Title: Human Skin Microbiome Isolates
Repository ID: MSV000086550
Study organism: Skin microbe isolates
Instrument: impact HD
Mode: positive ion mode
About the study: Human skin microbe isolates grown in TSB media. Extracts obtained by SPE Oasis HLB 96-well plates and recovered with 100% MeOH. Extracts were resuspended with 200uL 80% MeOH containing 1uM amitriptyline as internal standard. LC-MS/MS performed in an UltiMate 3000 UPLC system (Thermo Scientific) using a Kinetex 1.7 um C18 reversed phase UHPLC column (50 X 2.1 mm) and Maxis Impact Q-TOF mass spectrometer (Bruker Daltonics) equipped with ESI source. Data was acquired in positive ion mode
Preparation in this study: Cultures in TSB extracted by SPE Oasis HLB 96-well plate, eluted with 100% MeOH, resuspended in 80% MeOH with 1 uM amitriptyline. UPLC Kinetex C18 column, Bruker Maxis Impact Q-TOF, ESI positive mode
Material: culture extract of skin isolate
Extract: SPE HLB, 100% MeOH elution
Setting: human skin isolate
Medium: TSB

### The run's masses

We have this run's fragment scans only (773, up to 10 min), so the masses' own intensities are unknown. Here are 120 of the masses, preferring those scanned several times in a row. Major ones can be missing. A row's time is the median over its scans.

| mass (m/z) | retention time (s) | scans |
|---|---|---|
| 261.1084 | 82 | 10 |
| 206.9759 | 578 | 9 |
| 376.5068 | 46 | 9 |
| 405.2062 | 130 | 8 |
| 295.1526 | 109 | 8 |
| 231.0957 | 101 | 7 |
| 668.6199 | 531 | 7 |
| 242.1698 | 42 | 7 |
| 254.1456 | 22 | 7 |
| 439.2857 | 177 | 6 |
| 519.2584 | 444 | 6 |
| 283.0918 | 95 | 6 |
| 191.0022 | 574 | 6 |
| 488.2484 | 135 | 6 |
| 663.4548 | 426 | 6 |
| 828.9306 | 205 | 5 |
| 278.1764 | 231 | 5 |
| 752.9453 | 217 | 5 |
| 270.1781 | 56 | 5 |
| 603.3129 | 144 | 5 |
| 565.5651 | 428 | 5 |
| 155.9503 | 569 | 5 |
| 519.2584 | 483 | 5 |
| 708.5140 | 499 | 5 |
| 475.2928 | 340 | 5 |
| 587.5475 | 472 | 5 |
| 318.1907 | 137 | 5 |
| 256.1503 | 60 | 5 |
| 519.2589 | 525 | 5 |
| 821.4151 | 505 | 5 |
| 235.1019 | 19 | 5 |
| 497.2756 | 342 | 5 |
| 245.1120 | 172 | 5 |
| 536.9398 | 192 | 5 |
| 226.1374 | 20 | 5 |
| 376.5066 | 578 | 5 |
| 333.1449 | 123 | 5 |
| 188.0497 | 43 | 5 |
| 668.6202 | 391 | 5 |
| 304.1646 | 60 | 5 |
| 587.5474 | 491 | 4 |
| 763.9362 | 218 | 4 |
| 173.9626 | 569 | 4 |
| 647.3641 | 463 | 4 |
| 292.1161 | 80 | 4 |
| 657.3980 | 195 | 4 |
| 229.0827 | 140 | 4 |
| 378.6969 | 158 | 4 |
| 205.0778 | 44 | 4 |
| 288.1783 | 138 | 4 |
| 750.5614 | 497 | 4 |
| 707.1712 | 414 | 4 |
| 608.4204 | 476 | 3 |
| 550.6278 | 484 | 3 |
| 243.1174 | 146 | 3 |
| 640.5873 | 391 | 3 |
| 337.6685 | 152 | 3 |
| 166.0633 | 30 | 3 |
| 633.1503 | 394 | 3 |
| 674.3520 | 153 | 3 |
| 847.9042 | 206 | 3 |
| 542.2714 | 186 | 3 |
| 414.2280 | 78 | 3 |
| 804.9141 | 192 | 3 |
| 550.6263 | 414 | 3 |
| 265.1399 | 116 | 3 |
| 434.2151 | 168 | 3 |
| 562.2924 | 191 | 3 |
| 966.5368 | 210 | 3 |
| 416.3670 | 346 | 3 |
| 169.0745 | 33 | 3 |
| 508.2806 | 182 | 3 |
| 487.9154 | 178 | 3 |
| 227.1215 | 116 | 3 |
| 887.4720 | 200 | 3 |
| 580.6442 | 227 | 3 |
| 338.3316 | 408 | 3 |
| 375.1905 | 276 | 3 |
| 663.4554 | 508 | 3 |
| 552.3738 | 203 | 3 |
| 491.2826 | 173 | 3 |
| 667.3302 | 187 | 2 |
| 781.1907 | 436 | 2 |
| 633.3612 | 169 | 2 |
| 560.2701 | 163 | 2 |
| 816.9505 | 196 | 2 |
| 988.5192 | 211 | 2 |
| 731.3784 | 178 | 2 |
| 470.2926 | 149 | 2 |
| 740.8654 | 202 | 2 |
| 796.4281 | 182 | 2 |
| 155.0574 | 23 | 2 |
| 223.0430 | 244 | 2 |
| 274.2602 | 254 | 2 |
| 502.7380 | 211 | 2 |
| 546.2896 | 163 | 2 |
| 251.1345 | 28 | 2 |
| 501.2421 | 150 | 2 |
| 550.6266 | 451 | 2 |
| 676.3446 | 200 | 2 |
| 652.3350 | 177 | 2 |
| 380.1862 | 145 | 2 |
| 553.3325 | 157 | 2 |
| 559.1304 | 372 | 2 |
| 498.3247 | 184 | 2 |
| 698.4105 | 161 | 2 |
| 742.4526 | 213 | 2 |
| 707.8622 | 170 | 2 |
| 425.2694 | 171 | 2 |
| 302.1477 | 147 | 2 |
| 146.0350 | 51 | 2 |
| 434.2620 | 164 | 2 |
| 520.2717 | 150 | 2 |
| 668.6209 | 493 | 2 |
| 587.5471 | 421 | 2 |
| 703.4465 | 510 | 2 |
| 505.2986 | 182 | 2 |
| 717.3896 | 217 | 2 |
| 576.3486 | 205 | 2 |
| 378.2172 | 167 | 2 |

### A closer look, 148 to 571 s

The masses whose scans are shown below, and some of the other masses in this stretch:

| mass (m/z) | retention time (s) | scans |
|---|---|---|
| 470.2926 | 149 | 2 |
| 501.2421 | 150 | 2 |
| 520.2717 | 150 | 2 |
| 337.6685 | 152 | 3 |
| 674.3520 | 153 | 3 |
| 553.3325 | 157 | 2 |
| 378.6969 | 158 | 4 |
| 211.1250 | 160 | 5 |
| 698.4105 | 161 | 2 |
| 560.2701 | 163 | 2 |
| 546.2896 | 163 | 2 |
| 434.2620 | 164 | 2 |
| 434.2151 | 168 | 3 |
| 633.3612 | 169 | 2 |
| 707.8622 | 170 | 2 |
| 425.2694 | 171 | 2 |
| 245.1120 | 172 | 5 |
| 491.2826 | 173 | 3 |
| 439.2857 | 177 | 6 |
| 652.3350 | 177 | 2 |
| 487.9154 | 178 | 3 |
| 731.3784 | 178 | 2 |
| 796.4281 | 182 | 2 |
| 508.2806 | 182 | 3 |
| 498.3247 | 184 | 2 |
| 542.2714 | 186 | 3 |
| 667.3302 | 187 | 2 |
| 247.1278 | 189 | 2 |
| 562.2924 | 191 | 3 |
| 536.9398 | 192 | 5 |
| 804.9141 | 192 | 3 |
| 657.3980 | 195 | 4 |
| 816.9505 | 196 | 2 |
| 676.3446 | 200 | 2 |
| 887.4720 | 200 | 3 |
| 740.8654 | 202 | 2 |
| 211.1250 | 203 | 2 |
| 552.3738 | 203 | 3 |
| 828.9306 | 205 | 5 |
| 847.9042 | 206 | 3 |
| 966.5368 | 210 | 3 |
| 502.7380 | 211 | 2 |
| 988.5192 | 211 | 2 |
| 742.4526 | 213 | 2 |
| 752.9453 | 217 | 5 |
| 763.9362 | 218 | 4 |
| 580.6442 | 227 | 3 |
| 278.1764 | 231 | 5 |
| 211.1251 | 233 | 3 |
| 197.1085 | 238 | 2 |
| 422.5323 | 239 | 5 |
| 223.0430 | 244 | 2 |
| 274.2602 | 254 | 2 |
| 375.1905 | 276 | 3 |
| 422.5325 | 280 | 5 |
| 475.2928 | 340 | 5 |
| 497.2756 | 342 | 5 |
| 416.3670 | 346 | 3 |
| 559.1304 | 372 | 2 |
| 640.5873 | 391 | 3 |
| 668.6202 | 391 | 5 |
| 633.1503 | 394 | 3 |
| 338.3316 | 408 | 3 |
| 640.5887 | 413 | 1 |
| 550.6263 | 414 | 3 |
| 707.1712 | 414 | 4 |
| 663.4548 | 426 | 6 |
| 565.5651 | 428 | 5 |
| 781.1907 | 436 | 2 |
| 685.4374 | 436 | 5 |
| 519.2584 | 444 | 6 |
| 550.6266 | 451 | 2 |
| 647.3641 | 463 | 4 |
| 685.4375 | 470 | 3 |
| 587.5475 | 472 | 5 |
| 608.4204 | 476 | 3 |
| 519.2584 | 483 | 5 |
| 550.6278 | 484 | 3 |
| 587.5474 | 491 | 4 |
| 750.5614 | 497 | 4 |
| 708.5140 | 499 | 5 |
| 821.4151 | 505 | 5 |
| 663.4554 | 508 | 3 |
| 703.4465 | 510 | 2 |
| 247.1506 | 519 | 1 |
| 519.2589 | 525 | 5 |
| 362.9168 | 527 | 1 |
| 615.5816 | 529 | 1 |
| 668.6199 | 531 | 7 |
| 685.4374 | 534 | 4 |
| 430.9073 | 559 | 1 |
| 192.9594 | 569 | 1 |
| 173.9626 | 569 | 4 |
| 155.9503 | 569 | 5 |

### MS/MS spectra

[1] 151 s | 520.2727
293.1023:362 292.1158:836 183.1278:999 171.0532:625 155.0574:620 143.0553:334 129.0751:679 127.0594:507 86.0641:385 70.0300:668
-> No annotation.

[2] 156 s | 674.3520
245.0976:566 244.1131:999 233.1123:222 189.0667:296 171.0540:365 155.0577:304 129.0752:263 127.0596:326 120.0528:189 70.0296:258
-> No confident match or formula.

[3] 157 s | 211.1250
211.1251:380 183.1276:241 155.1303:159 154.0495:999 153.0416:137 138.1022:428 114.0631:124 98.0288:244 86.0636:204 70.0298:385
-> No annotation.

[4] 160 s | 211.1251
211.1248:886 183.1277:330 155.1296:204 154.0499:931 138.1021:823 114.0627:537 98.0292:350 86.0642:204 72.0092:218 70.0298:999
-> Not annotated.

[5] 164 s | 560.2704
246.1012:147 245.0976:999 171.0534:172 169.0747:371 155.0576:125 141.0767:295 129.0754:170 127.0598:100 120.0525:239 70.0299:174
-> Small ions: 141.0767 C5H9N4O+.

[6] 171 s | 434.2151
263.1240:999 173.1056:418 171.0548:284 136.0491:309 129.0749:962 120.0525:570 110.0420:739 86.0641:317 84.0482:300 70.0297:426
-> No confident match or formula.

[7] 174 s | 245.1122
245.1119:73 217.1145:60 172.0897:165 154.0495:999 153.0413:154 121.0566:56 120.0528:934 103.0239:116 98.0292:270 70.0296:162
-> Precursor loses C3H9NO2 to 154.0495. Small ions: 154.0495 C7H8NO3+.

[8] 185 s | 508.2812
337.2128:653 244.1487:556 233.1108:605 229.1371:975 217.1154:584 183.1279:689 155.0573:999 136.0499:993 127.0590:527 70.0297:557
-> No annotation.

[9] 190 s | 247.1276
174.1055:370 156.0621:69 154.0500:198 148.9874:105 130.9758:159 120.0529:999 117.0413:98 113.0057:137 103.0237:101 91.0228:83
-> Unknown.

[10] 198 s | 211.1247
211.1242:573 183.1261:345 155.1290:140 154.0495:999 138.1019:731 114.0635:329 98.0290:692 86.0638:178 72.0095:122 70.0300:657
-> No confident match or formula.

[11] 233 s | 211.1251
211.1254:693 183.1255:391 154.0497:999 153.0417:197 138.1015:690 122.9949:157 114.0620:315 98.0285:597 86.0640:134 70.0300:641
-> No annotation.

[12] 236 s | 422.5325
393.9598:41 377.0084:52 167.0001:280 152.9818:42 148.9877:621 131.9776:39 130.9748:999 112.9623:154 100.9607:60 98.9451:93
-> Likely inorganic or metal-containing ion.

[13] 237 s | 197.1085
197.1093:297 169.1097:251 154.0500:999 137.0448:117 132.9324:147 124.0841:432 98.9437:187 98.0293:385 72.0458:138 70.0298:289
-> Unassigned.

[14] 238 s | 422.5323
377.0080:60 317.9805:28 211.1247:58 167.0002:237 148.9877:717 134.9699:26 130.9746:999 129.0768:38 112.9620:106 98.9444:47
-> Likely inorganic or metal-containing ion.

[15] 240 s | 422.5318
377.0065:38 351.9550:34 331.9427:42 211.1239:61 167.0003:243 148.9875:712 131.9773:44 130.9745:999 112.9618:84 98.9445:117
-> Likely inorganic or metal-containing ion.

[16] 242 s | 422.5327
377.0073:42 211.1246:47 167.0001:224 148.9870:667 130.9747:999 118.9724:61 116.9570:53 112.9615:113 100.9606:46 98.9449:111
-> Likely inorganic or metal-containing ion.

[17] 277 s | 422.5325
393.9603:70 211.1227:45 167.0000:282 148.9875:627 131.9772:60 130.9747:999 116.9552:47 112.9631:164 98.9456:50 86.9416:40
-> Likely inorganic or metal-containing ion.

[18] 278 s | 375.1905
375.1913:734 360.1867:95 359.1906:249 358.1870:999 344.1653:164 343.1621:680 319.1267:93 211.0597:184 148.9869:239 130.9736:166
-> Ion formula probably C20H27N2O5+. Another ion of the same compound would help confirm this.

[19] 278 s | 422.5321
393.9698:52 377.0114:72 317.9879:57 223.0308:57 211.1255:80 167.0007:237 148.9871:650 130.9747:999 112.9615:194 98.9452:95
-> Likely inorganic or metal-containing ion.

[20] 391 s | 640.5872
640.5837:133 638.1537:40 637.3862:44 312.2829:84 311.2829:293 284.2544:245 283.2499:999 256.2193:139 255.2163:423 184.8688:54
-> Ion formula probably C39H78NO5+.

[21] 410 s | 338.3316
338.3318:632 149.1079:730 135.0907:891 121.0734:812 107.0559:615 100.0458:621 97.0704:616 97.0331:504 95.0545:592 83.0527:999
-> Not annotated.

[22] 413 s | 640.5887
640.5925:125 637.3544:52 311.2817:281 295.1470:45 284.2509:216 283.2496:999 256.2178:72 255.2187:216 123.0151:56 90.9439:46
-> Ion formula probably C39H78NO5+.

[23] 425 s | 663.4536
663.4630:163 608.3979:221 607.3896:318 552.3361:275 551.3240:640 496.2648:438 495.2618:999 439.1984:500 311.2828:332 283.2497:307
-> Composition C42H64O4P+; not identified further. This scan alone may not settle the call.

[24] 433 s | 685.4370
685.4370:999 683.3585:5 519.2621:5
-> Ion formula probably C37H67O7P2+. This scan alone may not settle the call.
Peak assignments: 519.2621 = C25H45O7P2+; 685.4370 = precursor

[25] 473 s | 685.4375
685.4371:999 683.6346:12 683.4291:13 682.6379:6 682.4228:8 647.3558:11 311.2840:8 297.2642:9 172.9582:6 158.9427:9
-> Composition C42H63NaO4P+; not identified further. Another ion of the same compound would help confirm this.

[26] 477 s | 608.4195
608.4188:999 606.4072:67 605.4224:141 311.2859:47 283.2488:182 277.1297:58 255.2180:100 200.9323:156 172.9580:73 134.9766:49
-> Ion formula probably C31H64NO6P2+. This scan alone may not settle the call.

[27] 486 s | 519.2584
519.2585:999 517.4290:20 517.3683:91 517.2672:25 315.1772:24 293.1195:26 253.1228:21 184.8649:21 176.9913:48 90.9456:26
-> Ion formula probably C27H34F3N4O3+. This scan alone may not settle the call.

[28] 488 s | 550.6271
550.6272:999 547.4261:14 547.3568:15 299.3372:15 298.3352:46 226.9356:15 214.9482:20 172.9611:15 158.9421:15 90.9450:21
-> Likely inorganic or metal-containing ion. This scan alone may not settle the call.

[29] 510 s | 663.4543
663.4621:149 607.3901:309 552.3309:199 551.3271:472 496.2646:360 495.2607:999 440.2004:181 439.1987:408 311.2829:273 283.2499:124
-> Composition C42H64O4P+; not identified further. This scan alone may not settle the call. Much of the strong signal is not assigned to this ion.

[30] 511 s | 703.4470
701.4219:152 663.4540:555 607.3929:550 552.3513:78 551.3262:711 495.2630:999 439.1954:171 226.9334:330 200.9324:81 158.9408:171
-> Ion formula probably C42H65NaO5P+.
Peak assignments: 495.2630 = C28H41NaO4P+; 551.3262 = C32H49NaO4P+; 607.3929 = C38H56O4P+ (loss of C4H9NaO); 663.4540 = C42H64O4P+ (loss of HNaO)

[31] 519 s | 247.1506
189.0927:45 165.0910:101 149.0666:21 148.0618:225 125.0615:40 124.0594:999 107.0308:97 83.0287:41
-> No confident match or formula.

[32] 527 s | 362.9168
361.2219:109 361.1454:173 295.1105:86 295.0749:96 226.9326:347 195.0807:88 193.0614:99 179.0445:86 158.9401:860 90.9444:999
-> Likely inorganic or metal-containing ion.

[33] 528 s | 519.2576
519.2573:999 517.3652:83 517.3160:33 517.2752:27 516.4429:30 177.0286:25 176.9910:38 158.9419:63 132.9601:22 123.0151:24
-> Composition C27H34F3N4O3+; not identified further. This scan alone may not settle the call.

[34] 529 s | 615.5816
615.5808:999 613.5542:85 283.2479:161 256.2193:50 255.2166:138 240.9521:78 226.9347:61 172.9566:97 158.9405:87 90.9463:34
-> Likely inorganic or metal-containing ion.

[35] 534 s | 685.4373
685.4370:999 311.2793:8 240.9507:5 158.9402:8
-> Composition C42H63NaO4P+; not identified further. Another ion of the same compound would help confirm this.

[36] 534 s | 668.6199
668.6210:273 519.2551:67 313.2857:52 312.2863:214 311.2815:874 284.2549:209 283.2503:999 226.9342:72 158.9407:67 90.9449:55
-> Ion formula probably C41H82NO5+. This spectrum alone may not be enough to confirm it.

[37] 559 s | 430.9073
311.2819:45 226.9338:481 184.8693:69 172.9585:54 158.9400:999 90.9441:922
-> Likely inorganic or metal-containing ion.

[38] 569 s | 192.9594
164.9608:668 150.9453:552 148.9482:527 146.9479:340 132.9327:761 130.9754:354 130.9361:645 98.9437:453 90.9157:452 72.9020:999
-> Likely inorganic or metal-containing ion.

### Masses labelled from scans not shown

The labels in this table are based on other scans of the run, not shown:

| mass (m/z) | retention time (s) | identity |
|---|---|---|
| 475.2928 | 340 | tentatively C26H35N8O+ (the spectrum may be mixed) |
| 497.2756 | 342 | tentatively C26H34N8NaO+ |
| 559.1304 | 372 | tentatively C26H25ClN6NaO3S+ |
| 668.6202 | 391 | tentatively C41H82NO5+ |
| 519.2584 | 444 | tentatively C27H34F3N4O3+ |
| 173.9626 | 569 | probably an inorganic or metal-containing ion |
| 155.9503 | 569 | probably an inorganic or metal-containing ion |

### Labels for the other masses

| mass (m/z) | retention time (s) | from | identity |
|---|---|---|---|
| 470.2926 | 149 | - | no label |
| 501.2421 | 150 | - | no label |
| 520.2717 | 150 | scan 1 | no label |
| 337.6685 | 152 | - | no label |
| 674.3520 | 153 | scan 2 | no label |
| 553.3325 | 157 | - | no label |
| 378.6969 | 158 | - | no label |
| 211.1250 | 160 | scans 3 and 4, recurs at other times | no label (perhaps background, or a peak's tail) |
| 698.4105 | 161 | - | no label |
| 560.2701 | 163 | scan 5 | no label |
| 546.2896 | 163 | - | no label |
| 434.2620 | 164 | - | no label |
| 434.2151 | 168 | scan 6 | no label |
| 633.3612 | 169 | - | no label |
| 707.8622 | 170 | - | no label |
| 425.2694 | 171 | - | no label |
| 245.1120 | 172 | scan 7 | no label |
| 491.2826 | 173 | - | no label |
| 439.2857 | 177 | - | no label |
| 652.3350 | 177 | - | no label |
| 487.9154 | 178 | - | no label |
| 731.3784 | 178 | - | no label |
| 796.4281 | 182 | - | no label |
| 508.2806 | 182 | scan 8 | no label |
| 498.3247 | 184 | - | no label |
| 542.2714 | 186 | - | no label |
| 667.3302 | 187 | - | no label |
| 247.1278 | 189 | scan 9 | no label |
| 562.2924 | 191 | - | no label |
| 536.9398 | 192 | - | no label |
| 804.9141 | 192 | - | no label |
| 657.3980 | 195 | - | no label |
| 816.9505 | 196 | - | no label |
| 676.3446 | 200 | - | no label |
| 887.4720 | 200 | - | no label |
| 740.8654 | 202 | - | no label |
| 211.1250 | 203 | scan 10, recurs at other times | no label (perhaps background, or a peak's tail) |
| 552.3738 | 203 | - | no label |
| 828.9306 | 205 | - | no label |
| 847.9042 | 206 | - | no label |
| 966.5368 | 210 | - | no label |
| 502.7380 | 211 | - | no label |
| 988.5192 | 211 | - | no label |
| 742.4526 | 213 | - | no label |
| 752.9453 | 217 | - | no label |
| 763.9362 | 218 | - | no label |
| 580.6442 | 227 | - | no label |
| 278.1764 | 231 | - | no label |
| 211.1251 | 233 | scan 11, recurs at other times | no label (perhaps background, or a peak's tail) |
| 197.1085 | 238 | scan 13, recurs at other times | no label (perhaps background, or a peak's tail) |
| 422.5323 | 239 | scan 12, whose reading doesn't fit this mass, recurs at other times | no label (perhaps background, or a peak's tail) |
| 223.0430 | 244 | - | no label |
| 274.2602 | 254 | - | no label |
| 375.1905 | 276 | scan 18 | tentatively C20H27N2O5+ |
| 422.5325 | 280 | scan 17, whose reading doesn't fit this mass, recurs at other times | no label (perhaps background, or a peak's tail) |
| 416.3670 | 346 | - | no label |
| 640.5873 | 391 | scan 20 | tentatively C39H78NO5+ |
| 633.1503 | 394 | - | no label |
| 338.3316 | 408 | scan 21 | no label |
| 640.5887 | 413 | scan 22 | tentatively C39H78NO5+ |
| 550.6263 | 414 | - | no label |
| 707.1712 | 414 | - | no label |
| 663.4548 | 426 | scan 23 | probably C42H64O4P+ |
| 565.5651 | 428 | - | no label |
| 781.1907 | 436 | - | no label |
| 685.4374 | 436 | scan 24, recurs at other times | tentatively C37H67O7P2+ (perhaps background, or a peak's tail) |
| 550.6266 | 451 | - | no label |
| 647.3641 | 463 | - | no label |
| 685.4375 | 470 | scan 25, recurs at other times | probably C42H63NaO4P+ (perhaps background, or a peak's tail) |
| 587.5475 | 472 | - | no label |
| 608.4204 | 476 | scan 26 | tentatively C31H64NO6P2+ |
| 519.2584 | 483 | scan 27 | tentatively C27H34F3N4O3+ |
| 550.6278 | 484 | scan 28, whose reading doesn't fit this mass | no label |
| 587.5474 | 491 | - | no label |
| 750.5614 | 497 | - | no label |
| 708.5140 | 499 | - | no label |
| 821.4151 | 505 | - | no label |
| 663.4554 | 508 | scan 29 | probably C42H64O4P+ (the spectrum may be mixed) |
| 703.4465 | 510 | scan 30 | tentatively C42H65NaO5P+ |
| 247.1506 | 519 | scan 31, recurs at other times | no label (perhaps background, or a peak's tail) |
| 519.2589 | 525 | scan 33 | probably C27H34F3N4O3+ |
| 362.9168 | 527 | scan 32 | probably an inorganic or metal-containing ion |
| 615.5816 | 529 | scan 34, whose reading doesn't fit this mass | no label |
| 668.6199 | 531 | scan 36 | tentatively C41H82NO5+ |
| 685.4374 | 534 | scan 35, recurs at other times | probably C42H63NaO4P+ (perhaps background, or a peak's tail) |
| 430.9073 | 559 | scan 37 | probably an inorganic or metal-containing ion |
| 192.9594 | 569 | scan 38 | probably an inorganic or metal-containing ion |